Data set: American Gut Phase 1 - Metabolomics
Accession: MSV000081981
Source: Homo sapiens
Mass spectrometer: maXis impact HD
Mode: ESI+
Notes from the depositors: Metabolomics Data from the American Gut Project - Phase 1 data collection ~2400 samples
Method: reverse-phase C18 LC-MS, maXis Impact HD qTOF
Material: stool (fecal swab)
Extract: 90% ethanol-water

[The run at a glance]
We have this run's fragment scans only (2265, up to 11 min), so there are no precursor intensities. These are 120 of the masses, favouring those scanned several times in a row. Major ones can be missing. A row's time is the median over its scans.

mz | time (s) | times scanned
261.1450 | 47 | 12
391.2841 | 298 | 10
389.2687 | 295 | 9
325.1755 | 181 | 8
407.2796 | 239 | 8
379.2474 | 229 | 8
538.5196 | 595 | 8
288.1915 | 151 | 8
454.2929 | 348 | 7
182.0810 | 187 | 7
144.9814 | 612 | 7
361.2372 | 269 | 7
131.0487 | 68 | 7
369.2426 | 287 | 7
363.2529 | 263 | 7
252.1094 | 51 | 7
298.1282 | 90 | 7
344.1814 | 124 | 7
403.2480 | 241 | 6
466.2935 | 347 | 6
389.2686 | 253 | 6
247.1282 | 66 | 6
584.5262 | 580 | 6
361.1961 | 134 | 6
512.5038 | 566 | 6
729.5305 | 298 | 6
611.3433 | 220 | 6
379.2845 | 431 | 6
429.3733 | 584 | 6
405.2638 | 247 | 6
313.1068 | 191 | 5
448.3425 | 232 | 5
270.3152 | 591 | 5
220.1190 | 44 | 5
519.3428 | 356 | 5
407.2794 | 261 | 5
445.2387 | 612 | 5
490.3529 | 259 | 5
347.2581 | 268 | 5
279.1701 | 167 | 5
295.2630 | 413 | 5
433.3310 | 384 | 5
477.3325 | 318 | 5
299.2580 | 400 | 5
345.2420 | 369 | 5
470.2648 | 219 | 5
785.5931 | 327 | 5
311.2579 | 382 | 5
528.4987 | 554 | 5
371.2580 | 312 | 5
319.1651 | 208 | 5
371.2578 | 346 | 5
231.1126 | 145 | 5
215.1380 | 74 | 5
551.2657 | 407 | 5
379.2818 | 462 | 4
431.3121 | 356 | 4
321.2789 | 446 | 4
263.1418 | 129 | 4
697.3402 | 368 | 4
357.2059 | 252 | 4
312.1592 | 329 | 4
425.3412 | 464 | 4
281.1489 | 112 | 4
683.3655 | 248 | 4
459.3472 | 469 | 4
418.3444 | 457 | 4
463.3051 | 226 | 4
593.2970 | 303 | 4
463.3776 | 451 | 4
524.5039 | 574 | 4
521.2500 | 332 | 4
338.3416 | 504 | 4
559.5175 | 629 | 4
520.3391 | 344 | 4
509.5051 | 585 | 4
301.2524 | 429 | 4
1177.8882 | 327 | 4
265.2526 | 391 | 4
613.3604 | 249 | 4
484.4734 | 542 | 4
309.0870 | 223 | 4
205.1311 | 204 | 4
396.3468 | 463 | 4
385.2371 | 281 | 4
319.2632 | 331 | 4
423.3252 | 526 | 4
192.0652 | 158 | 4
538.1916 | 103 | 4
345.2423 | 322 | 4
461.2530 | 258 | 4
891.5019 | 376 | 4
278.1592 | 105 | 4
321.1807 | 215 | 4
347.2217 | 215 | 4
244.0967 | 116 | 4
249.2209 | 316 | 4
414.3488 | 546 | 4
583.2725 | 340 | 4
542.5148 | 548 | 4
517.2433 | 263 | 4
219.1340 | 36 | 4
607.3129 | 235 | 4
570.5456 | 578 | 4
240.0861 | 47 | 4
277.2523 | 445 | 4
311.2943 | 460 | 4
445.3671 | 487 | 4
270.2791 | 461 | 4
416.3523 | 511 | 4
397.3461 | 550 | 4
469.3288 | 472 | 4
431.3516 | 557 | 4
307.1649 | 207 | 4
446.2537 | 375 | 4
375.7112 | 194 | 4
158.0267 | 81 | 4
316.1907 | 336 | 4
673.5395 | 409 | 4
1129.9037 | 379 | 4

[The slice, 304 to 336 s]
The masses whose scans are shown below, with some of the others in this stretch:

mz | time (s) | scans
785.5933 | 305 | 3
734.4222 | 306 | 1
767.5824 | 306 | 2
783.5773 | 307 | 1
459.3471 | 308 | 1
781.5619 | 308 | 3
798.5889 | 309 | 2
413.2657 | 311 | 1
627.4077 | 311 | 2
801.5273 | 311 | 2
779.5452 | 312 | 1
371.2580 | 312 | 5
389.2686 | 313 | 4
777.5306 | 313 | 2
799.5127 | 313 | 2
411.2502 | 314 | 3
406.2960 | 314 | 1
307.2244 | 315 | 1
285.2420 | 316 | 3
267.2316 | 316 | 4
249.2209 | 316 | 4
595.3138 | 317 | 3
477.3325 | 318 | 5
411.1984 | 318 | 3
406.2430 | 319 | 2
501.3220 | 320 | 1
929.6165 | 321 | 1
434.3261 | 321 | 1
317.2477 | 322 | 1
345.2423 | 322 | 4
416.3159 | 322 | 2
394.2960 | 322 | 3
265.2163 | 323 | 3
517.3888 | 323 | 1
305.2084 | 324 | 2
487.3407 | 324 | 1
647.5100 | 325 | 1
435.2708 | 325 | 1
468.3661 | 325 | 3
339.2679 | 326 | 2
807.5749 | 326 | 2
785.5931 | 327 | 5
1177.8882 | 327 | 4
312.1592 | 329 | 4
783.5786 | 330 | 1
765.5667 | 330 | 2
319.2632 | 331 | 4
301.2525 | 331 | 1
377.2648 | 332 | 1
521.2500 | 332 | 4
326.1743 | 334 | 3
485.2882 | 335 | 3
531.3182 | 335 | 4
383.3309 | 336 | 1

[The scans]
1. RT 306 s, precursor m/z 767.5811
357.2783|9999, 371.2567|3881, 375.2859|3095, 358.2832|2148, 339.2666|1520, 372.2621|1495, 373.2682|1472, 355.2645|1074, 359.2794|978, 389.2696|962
Ion C48H79O7+, likely [M+H]+ of C48H78O7; structure open. Estimated probability 0.80. Likely class: Steroids and steroid derivatives.
Annotated peaks: 339.2666 C24H35O+; 357.2783 C24H37O2+; 359.2794 C20H39O5+; 371.2567 C24H35O3+; 389.2696 C24H37O4+
Ranked candidates for C48H78O7 [M+H]+: CC(CCC(=O)OC1CCC2(C)C(C1)CC(O)C1C2CCC2(C)C(C(C)CCC(=O)O)CCC12)C1CCC2C3C(O)CC4CC(O)CCC4(C)C3CCC12C: 0.20; CC(CCC(=O)OC1CCC2(C)C(CCC3C2CC(O)C2(C)C(C(C)CCC(=O)O)CCC32)C1)C1CCC2C3CCC4CC(O)CCC4(C)C3CC(O)C12C: 0.03; CC(CCC(=O)O)C1CCC2C3C(O)CC4CC(OC(=O)CCC(C)C5CCC6C7CCC8CC(O)CCC8(C)C7CC(O)C56C)CCC4(C)C3CCC12C: 0.03; none of these: 0.74

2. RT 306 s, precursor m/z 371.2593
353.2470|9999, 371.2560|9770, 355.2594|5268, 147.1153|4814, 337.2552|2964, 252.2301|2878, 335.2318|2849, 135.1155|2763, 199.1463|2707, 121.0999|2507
Ion formula C24H35O3+; adduct and structure open. This scan alone may not settle the call.

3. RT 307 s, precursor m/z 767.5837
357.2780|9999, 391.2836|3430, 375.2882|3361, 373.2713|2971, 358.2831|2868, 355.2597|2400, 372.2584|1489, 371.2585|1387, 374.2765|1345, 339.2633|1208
Tentatively CC(CCC(=O)OC1CCC2(C)C(C1)CC(O)C1C2CCC2(C)C(C(C)CCC(=O)O)CCC12)C1CCC2C3C(O)CC4CC(O)CCC4(C)C3CCC12C or a related isomer (C48H78O7, [M+H]+). Estimated probability 0.52. Likely class: Steroids and steroid derivatives.
Annotated peaks: 357.2780 C24H37O2+; 371.2585 C24H35O3+; 373.2713 C24H37O3+; 375.2882 C24H39O3+; 391.2836 C24H39O4+
Ranked candidates for C48H78O7 [M+H]+: CC(CCC(=O)OC1CCC2(C)C(CCC3C2CC(O)C2(C)C(C(C)CCC(=O)O)CCC32)C1)C1CCC2C3CCC4CC(O)CCC4(C)C3CC(O)C12C: 0.10; CC(CCC(=O)OC1CCC2(C)C(C1)CC(O)C1C2CCC2(C)C(C(C)CCC(=O)O)CCC12)C1CCC2C3C(O)CC4CC(O)CCC4(C)C3CCC12C: 0.10; CC(CCC(=O)O)C1CCC2C3C(O)CC4CC(OC(=O)CCC(C)C5CCC6C7CCC8CC(O)CCC8(C)C7CC(O)C56C)CCC4(C)C3CCC12C: 0.04; CC(CCC(=O)OC1CCC2(C)C(CCC3C2CC(O)C2(C)C(C(C)CCC(=O)O)CCC32)C1)C1CCC2C3C(O)CC4CC(O)CCC4(C)C3CCC12C: 0.03; none of these: 0.73

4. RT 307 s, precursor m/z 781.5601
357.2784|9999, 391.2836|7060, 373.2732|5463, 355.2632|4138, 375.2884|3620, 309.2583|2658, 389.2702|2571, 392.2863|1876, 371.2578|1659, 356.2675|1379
Ion formula C48H77O8+; adduct and structure open. This scan alone may not settle the call. Estimated probability 0.93.
Annotated peaks: 309.2583 C23H33+; 355.2632 C24H35O2+; 357.2784 C24H37O2+; 371.2578 C24H35O3+; 373.2732 C24H37O3+; 375.2884 C24H39O3+; 391.2836 C24H39O4+

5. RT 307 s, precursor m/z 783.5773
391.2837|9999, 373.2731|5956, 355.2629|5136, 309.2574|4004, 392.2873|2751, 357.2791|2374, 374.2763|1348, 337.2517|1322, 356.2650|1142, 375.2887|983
Tentatively CC(CCC(=O)O)C1CCC2C3C(O)CC4CC(OC(=O)CCC(C)C5CCC6C7C(O)CC8CC(O)CCC8(C)C7CC(O)C56C)CCC4(C)C3CCC12C or a related isomer (C48H78O8, [M+H]+). This scan alone may not settle the call. Estimated probability 0.51.
Annotated peaks: 309.2574 C23H33+; 337.2517 C24H33O+; 355.2629 C24H35O2+; 357.2791 C24H37O2+; 373.2731 C24H37O3+; 375.2887 C24H39O3+; 391.2837 C24H39O4+
Ranked candidates for C48H78O8 [M+H]+: CC(CCC(=O)O)C1CCC2C3C(O)CC4CC(OC(=O)CCC(C)C5CCC6C7C(O)CC8CC(O)CCC8(C)C7CC(O)C56C)CCC4(C)C3CCC12C: 0.27; CC(CCC(=O)OC1CCC2(C)C(C1)CC(O)C1C2CC(O)C2(C)C(C(C)CCC(=O)O)CCC12)C1CCC2C3CCC4CC(O)CCC4(C)C3CC(O)C12C: 0.07; CC(CCC(=O)OC1CCC2(C)C(C1)CC(O)C1C2CC(O)C2(C)C(C(C)CCC(=O)O)CCC12)C1CCC2C3C(O)CC4CC(O)CCC4(C)C3CCC12C: 0.05; none of these: 0.61

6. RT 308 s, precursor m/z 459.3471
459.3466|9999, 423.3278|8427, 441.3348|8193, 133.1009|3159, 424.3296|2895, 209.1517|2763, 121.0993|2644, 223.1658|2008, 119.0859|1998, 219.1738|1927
Ion formula probably C29H47O4+. This scan alone may not settle the call.

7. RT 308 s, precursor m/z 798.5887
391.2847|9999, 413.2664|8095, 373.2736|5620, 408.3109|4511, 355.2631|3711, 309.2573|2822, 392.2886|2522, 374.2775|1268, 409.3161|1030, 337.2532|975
Ion formula probably C48H80NO8+. Another ion of the same compound would help confirm this. Estimated probability 0.79.
Annotated peaks: 309.2573 C23H33+; 337.2532 C24H33O+; 355.2631 C24H35O2+; 373.2736 C24H37O3+; 391.2847 C24H39O4+; 408.3109 C24H42NO4+; 413.2664 C26H37O4+

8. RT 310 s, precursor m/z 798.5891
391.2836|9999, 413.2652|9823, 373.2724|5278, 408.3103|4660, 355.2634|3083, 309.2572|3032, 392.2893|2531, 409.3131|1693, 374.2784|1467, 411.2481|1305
Ion formula probably C48H80NO8+. Another ion of the same compound would help confirm this. Estimated probability 0.80.
Annotated peaks: 309.2572 C23H33+; 355.2634 C24H35O2+; 373.2724 C24H37O3+; 391.2836 C24H39O4+; 408.3103 C24H42NO4+

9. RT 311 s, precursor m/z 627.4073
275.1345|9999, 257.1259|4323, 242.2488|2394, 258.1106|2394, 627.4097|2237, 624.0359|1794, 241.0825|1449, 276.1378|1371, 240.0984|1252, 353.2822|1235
Ion C30H55N6O8+, likely [M+H]+ of C30H54N6O8; structure open. Estimated probability 0.86. Likely class: Polypeptides.
Annotated peaks: 258.1106 C13H14N4O2+•; 275.1345 C10H19N4O5+; 353.2822 C25H37O+; 627.4097 C30H55N6O8+ (precursor)
Ranked candidates for C30H54N6O8 [M+H]+: CCC(C)CCCCCCCCCCC(=O)NC(CCC(N)=O)C(=O)NC(CCC(N)=O)C(=O)NC(CCC(N)=O)C(=O)O (in silico): 0.06; CCCCCCCCCCCCCCC(=O)NC(CCC(N)=O)C(=O)NC(CCC(N)=O)C(=O)NC(CCC(N)=O)C(=O)O (in silico): 0.05; CC(C)CCCCCCCCCCCC(=O)NC(CCC(N)=O)C(=O)NC(CCC(N)=O)C(=O)NC(CCC(N)=O)C(=O)O (in silico): 0.04; none of these: 0.85

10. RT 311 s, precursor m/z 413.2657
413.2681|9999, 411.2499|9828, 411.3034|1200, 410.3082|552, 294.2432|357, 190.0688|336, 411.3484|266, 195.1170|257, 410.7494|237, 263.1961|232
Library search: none. Tentative formulas, best first: C21H37N2O6+, score 0.11.

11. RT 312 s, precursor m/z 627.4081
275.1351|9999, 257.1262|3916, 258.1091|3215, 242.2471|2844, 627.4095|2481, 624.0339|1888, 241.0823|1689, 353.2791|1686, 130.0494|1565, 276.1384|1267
Ion C30H55N6O8+, likely [M+H]+ of C30H54N6O8; structure open. Estimated probability 0.87. Likely class: Polypeptides.
Annotated peaks: 130.0494 C5H8NO3+; 242.2471 C15H32NO+; 258.1091 C12H18O6+•; 275.1351 C10H19N4O5+; 353.2791 C20H37N2O3+; 627.4095 C30H55N6O8+ (precursor)
Ranked candidates for C30H54N6O8 [M+H]+: CCC(C)CCCCCCCCCCC(=O)NC(CCC(N)=O)C(=O)NC(CCC(N)=O)C(=O)NC(CCC(N)=O)C(=O)O (in silico): 0.06; CCCCCCCCCCCCCCC(=O)NC(CCC(N)=O)C(=O)NC(CCC(N)=O)C(=O)NC(CCC(N)=O)C(=O)O (in silico): 0.05; CC(C)CCCCCCCCCCCC(=O)NC(CCC(N)=O)C(=O)NC(CCC(N)=O)C(=O)NC(CCC(N)=O)C(=O)O (in silico): 0.04; none of these: 0.85

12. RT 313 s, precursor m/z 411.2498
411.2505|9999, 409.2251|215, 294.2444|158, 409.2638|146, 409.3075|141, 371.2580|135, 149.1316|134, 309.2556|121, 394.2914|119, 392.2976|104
Ion formula probably C24H36NaO4+. This scan alone may not settle the call.

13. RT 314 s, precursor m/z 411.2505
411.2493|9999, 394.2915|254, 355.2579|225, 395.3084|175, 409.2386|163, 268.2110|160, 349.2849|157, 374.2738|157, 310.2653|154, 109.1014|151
Ion formula probably C24H36NaO4+.

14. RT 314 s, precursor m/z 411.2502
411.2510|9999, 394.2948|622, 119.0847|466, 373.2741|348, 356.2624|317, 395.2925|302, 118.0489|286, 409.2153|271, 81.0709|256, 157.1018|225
Ion formula probably C24H36NaO4+. This scan alone may not settle the call.

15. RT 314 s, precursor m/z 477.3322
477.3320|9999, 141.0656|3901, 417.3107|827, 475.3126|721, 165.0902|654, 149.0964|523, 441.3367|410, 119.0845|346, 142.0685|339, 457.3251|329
Ion formula probably C27H45N2O5+. Estimated probability 0.61.
Annotated peaks: 119.0845 C9H11+; 141.0656 C6H9N2O2+; 149.0964 C10H13O+; 165.0902 C10H13O2+; 417.3107 C25H41N2O3+ loss of C2H4O2; 477.3320 C27H45N2O5+ (precursor)

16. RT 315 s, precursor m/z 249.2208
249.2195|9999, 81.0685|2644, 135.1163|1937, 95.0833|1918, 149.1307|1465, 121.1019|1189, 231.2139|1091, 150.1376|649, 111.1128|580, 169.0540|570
Ion formula C17H29O+; adduct and structure open.

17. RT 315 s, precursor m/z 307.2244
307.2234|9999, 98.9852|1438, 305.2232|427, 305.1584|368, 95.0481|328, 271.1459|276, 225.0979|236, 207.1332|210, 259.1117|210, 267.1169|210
Ion formula C17H32NaO3+; adduct and structure open. Another ion of the same compound would help confirm this.

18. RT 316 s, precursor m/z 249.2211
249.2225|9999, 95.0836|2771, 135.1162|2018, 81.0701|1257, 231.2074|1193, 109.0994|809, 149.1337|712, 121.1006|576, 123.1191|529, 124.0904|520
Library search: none. No formula scored well. Low-mass fragments fit 135.1162 C10H15+, 121.1006 C9H13+, 81.0701 C6H9+.

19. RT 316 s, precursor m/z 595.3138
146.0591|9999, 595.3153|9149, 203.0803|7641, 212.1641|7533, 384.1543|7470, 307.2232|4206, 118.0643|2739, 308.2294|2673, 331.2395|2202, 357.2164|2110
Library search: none. No formula scored well. Low-mass fragments fit 118.0643 C8H8N+.

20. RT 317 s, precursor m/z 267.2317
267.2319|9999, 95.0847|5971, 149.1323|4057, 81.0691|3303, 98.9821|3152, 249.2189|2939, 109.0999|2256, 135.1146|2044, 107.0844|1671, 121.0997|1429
Ion C17H31O2+, likely [M+H]+ of C17H30O2; structure open. This scan alone may not settle the call. Estimated probability 0.75.
Annotated peaks: 81.0691 C6H9+; 95.0847 C7H11+; 107.0844 C8H11+; 149.1323 C11H17+; 267.2319 C17H31O2+ (precursor)

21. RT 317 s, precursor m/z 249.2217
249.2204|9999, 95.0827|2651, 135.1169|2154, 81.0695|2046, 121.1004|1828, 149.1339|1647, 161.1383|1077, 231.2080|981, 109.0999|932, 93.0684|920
Appears at about the same time as scan 20, and the two masses fit one molecule, C17H30O2, as [M+H]+ there and [M+H-H2O]+ here. That would make the ion C17H29O+.

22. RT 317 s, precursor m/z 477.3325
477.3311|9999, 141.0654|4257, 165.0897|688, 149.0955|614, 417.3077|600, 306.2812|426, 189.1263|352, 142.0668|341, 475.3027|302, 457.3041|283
Ion formula probably C27H45N2O5+. Estimated probability 0.69.
Annotated peaks: 141.0654 C6H9N2O2+; 149.0955 C10H13O+; 165.0897 C10H13O2+; 189.1263 C13H17O+; 477.3311 C27H45N2O5+ (precursor)

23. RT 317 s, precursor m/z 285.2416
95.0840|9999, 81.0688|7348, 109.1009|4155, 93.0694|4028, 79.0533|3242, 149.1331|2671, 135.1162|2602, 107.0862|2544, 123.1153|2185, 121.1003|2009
Ion formula C17H33O3+; adduct and structure open. This scan alone may not settle the call. Estimated probability 0.98.
Annotated peaks: 79.0533 C6H7+; 81.0688 C6H9+; 93.0694 C7H9+; 107.0862 C8H11+; 109.1009 C8H13+; 121.1003 C9H13+; 135.1162 C10H15+; 149.1331 C11H17+

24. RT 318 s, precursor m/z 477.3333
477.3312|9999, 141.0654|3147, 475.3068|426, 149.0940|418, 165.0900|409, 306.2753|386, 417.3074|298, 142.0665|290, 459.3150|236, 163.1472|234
Ion formula probably C30H46NaO3+. Another ion of the same compound would help confirm this.

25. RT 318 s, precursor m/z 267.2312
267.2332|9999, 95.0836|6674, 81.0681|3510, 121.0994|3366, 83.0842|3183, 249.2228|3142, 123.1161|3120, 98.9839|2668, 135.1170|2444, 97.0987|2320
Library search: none. No formula scored well. Low-mass fragments fit 135.1170 C10H15+, 123.1161 C9H15+.

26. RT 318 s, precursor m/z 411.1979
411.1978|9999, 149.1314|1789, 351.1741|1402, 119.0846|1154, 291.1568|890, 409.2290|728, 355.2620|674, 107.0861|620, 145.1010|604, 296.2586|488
Ion formula probably C19H32NaO8+.

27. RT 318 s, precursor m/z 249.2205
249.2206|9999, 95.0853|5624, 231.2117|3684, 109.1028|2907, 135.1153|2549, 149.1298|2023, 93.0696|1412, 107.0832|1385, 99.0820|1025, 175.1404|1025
Elutes with scan 20, and the two masses fit one molecule, C17H30O2, as [M+H]+ there and [M+H-H2O]+ here. So this ion is probably C17H29O+.

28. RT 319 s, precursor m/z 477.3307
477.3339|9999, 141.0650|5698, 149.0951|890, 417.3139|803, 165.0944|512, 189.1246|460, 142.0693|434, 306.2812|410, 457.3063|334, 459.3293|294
Ion formula probably C30H46NaO3+. Another ion of the same compound would help confirm this.

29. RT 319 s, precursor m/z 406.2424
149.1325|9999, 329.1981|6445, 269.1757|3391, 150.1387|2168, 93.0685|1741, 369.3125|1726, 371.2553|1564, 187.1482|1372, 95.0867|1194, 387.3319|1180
Ion formula probably C19H36NO8+.

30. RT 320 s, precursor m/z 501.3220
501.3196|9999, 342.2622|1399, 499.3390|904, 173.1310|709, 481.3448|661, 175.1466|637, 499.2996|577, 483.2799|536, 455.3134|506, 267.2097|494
Ion formula probably C30H45O6+. This scan alone may not settle the call.

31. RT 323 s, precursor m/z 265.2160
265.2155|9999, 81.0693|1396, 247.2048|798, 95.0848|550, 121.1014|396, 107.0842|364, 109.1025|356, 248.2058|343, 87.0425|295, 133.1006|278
Ion formula C17H29O2+; adduct and structure open. Estimated probability 1.00.
Annotated peaks: 81.0693 C6H9+; 95.0848 C7H11+; 121.1014 C9H13+; 133.1006 C10H13+; 247.2048 C17H27O+ loss of H2O; 265.2155 C17H29O2+ (precursor)

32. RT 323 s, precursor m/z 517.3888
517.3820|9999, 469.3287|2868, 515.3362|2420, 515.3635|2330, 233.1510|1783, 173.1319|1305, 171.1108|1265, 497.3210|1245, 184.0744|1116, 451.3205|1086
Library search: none. No formula scored well. Low-mass fragments fit 173.1319 C13H17+.

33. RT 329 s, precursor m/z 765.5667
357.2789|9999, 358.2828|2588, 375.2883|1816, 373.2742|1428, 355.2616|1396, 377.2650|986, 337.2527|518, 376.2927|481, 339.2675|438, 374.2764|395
Ion formula probably C48H77O7+. Estimated probability 0.76.
Annotated peaks: 337.2527 C24H33O+; 339.2675 C24H35O+; 355.2616 C24H35O2+; 357.2789 C24H37O2+; 373.2742 C24H37O3+; 375.2883 C24H39O3+

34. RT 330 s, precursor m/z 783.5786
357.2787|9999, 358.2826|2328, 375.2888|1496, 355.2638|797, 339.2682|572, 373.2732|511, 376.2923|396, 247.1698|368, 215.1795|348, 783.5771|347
Tentatively CC(CCC(=O)O)C1CCC2C3C(O)CC4CC(OC(=O)CCC(C)C5CCC6C7C(O)CC8CC(O)CCC8(C)C7CC(O)C56C)CCC4(C)C3CCC12C or a related isomer (C48H78O8, [M+H]+). Estimated probability 0.51.
Annotated peaks: 339.2682 C24H35O+; 355.2638 C24H35O2+; 357.2787 C24H37O2+; 373.2732 C24H37O3+; 375.2888 C24H39O3+; 783.5771 C48H79O8+ (precursor)
Ranked candidates for C48H78O8 [M+H]+: CC(CCC(=O)O)C1CCC2C3C(O)CC4CC(OC(=O)CCC(C)C5CCC6C7C(O)CC8CC(O)CCC8(C)C7CC(O)C56C)CCC4(C)C3CCC12C: 0.38; CC(CCC(=O)OC1CCC2(C)C(C1)CC(O)C1C2CC(O)C2(C)C(C(C)CCC(=O)O)CCC12)C1CCC2C3CCC4CC(O)CCC4(C)C3CC(O)C12C: 0.10; CC(CCC(=O)OC1CCC2(C)C(C1)CC(O)C1C2CC(O)C2(C)C(C(C)CCC(=O)O)CCC12)C1CCC2C3C(O)CC4CC(O)CCC4(C)C3CCC12C: 0.07; none of these: 0.45

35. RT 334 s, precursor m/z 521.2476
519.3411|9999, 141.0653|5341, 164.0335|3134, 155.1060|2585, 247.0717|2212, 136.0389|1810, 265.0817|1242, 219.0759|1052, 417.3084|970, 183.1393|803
Ion C26H37N2O9+, likely [M+H]+ of C26H36N2O9; structure open. Estimated probability 0.95. Likely class: Benzene and substituted derivatives.
Annotated peaks: 136.0389 C7H6NO2+; 141.0653 C6H9N2O2+; 155.1060 C9H15O2+; 164.0335 C8H6NO3+; 219.0759 C11H11N2O3+; 247.0717 C12H11N2O4+; 265.0817 C12H13N2O5+

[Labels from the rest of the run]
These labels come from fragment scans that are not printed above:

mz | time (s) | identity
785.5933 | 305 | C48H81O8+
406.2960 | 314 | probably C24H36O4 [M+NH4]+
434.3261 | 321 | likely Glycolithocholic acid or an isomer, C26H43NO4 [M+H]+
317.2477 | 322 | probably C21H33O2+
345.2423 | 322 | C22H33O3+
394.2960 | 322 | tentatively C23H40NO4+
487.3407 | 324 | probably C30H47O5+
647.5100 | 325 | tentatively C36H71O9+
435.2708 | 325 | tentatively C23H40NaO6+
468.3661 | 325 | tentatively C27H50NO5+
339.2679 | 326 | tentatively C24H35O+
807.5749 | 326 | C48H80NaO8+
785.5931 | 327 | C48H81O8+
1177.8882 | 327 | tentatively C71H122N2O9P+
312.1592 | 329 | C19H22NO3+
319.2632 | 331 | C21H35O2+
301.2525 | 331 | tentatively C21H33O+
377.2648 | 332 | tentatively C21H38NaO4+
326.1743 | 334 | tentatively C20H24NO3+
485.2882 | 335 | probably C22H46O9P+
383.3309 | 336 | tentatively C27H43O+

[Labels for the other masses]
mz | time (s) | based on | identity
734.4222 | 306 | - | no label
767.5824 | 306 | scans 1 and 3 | tentatively CC(CCC(=O)OC1CCC2(C)C(C1)CC(O)C1C2CCC2(C)C(C(C)CCC(=O)O)CCC12)C1CCC2C3C(O)CC4CC(O)CCC4(C)C3CCC12C or an isomer, C48H78O7 [M+H]+
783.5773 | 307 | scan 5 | tentatively CC(CCC(=O)O)C1CCC2C3C(O)CC4CC(OC(=O)CCC(C)C5CCC6C7C(O)CC8CC(O)CCC8(C)C7CC(O)C56C)CCC4(C)C3CCC12C or an isomer, C48H78O8 [M+H]+
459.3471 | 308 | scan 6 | tentatively C29H47O4+
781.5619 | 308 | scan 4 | probably C48H77O8+
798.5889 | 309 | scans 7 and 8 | tentatively C48H80NO8+
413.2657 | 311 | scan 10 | no label
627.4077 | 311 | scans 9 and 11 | probably C30H54N6O8 [M+H]+
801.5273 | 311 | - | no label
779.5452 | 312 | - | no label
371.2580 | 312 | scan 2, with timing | probably [M+H-H2O]+ of the molecule that gives 406.2960 (C24H36O4)
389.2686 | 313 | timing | probably [M+H]+ of the molecule that gives 406.2960 (C24H36O4)
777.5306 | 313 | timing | probably [2M+H]+ of the molecule that gives 406.2960 (C24H36O4)
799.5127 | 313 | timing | probably [2M+Na]+ of the molecule that gives 406.2960 (C24H36O4)
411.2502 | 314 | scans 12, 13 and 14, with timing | probably [M+Na]+ of the molecule that gives 406.2960 (C24H36O4)
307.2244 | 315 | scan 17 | probably C17H32NaO3+
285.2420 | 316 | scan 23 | probably C17H33O3+
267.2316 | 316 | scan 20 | probably C17H30O2 [M+H]+
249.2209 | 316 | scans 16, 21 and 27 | probably C17H29O+
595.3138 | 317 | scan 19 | no label
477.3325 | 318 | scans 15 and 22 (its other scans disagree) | tentatively C27H45N2O5+
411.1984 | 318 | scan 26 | tentatively C19H32NaO8+
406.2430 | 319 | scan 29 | tentatively C19H36NO8+
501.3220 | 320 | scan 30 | tentatively C30H45O6+
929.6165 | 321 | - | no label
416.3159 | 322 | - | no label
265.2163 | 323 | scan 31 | C17H29O2+
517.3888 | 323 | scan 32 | no label
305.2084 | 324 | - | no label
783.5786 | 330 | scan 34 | tentatively CC(CCC(=O)O)C1CCC2C3C(O)CC4CC(OC(=O)CCC(C)C5CCC6C7C(O)CC8CC(O)CCC8(C)C7CC(O)C56C)CCC4(C)C3CCC12C or an isomer, C48H78O8 [M+H]+
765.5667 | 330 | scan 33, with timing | probably [M+H-H2O]+ of the molecule that gives 783.5786 (C48H78O8)
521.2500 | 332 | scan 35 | probably C26H36N2O9 [M+H]+
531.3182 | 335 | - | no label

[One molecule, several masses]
- At 314 s, 6 masses probably come from one molecule, C24H36O4: 406.2960 [M+NH4]+, 389.2686 [M+H]+, 411.2502 [M+Na]+, 371.2580 [M+H-H2O]+, 777.5306 [2M+H]+ and 799.5127 [2M+Na]+.
- At 330 s, 2 masses probably come from one molecule, tentatively CC(CCC(=O)O)C1CCC2C3C(O)CC4CC(OC(=O)CCC(C)C5CCC6C7C(O)CC8CC(O)CCC8(C)C7CC(O)C56C)CCC4(C)C3CCC12C or an isomer (C48H78O8): 783.5786 [M+H]+ and 765.5667 [M+H-H2O]+.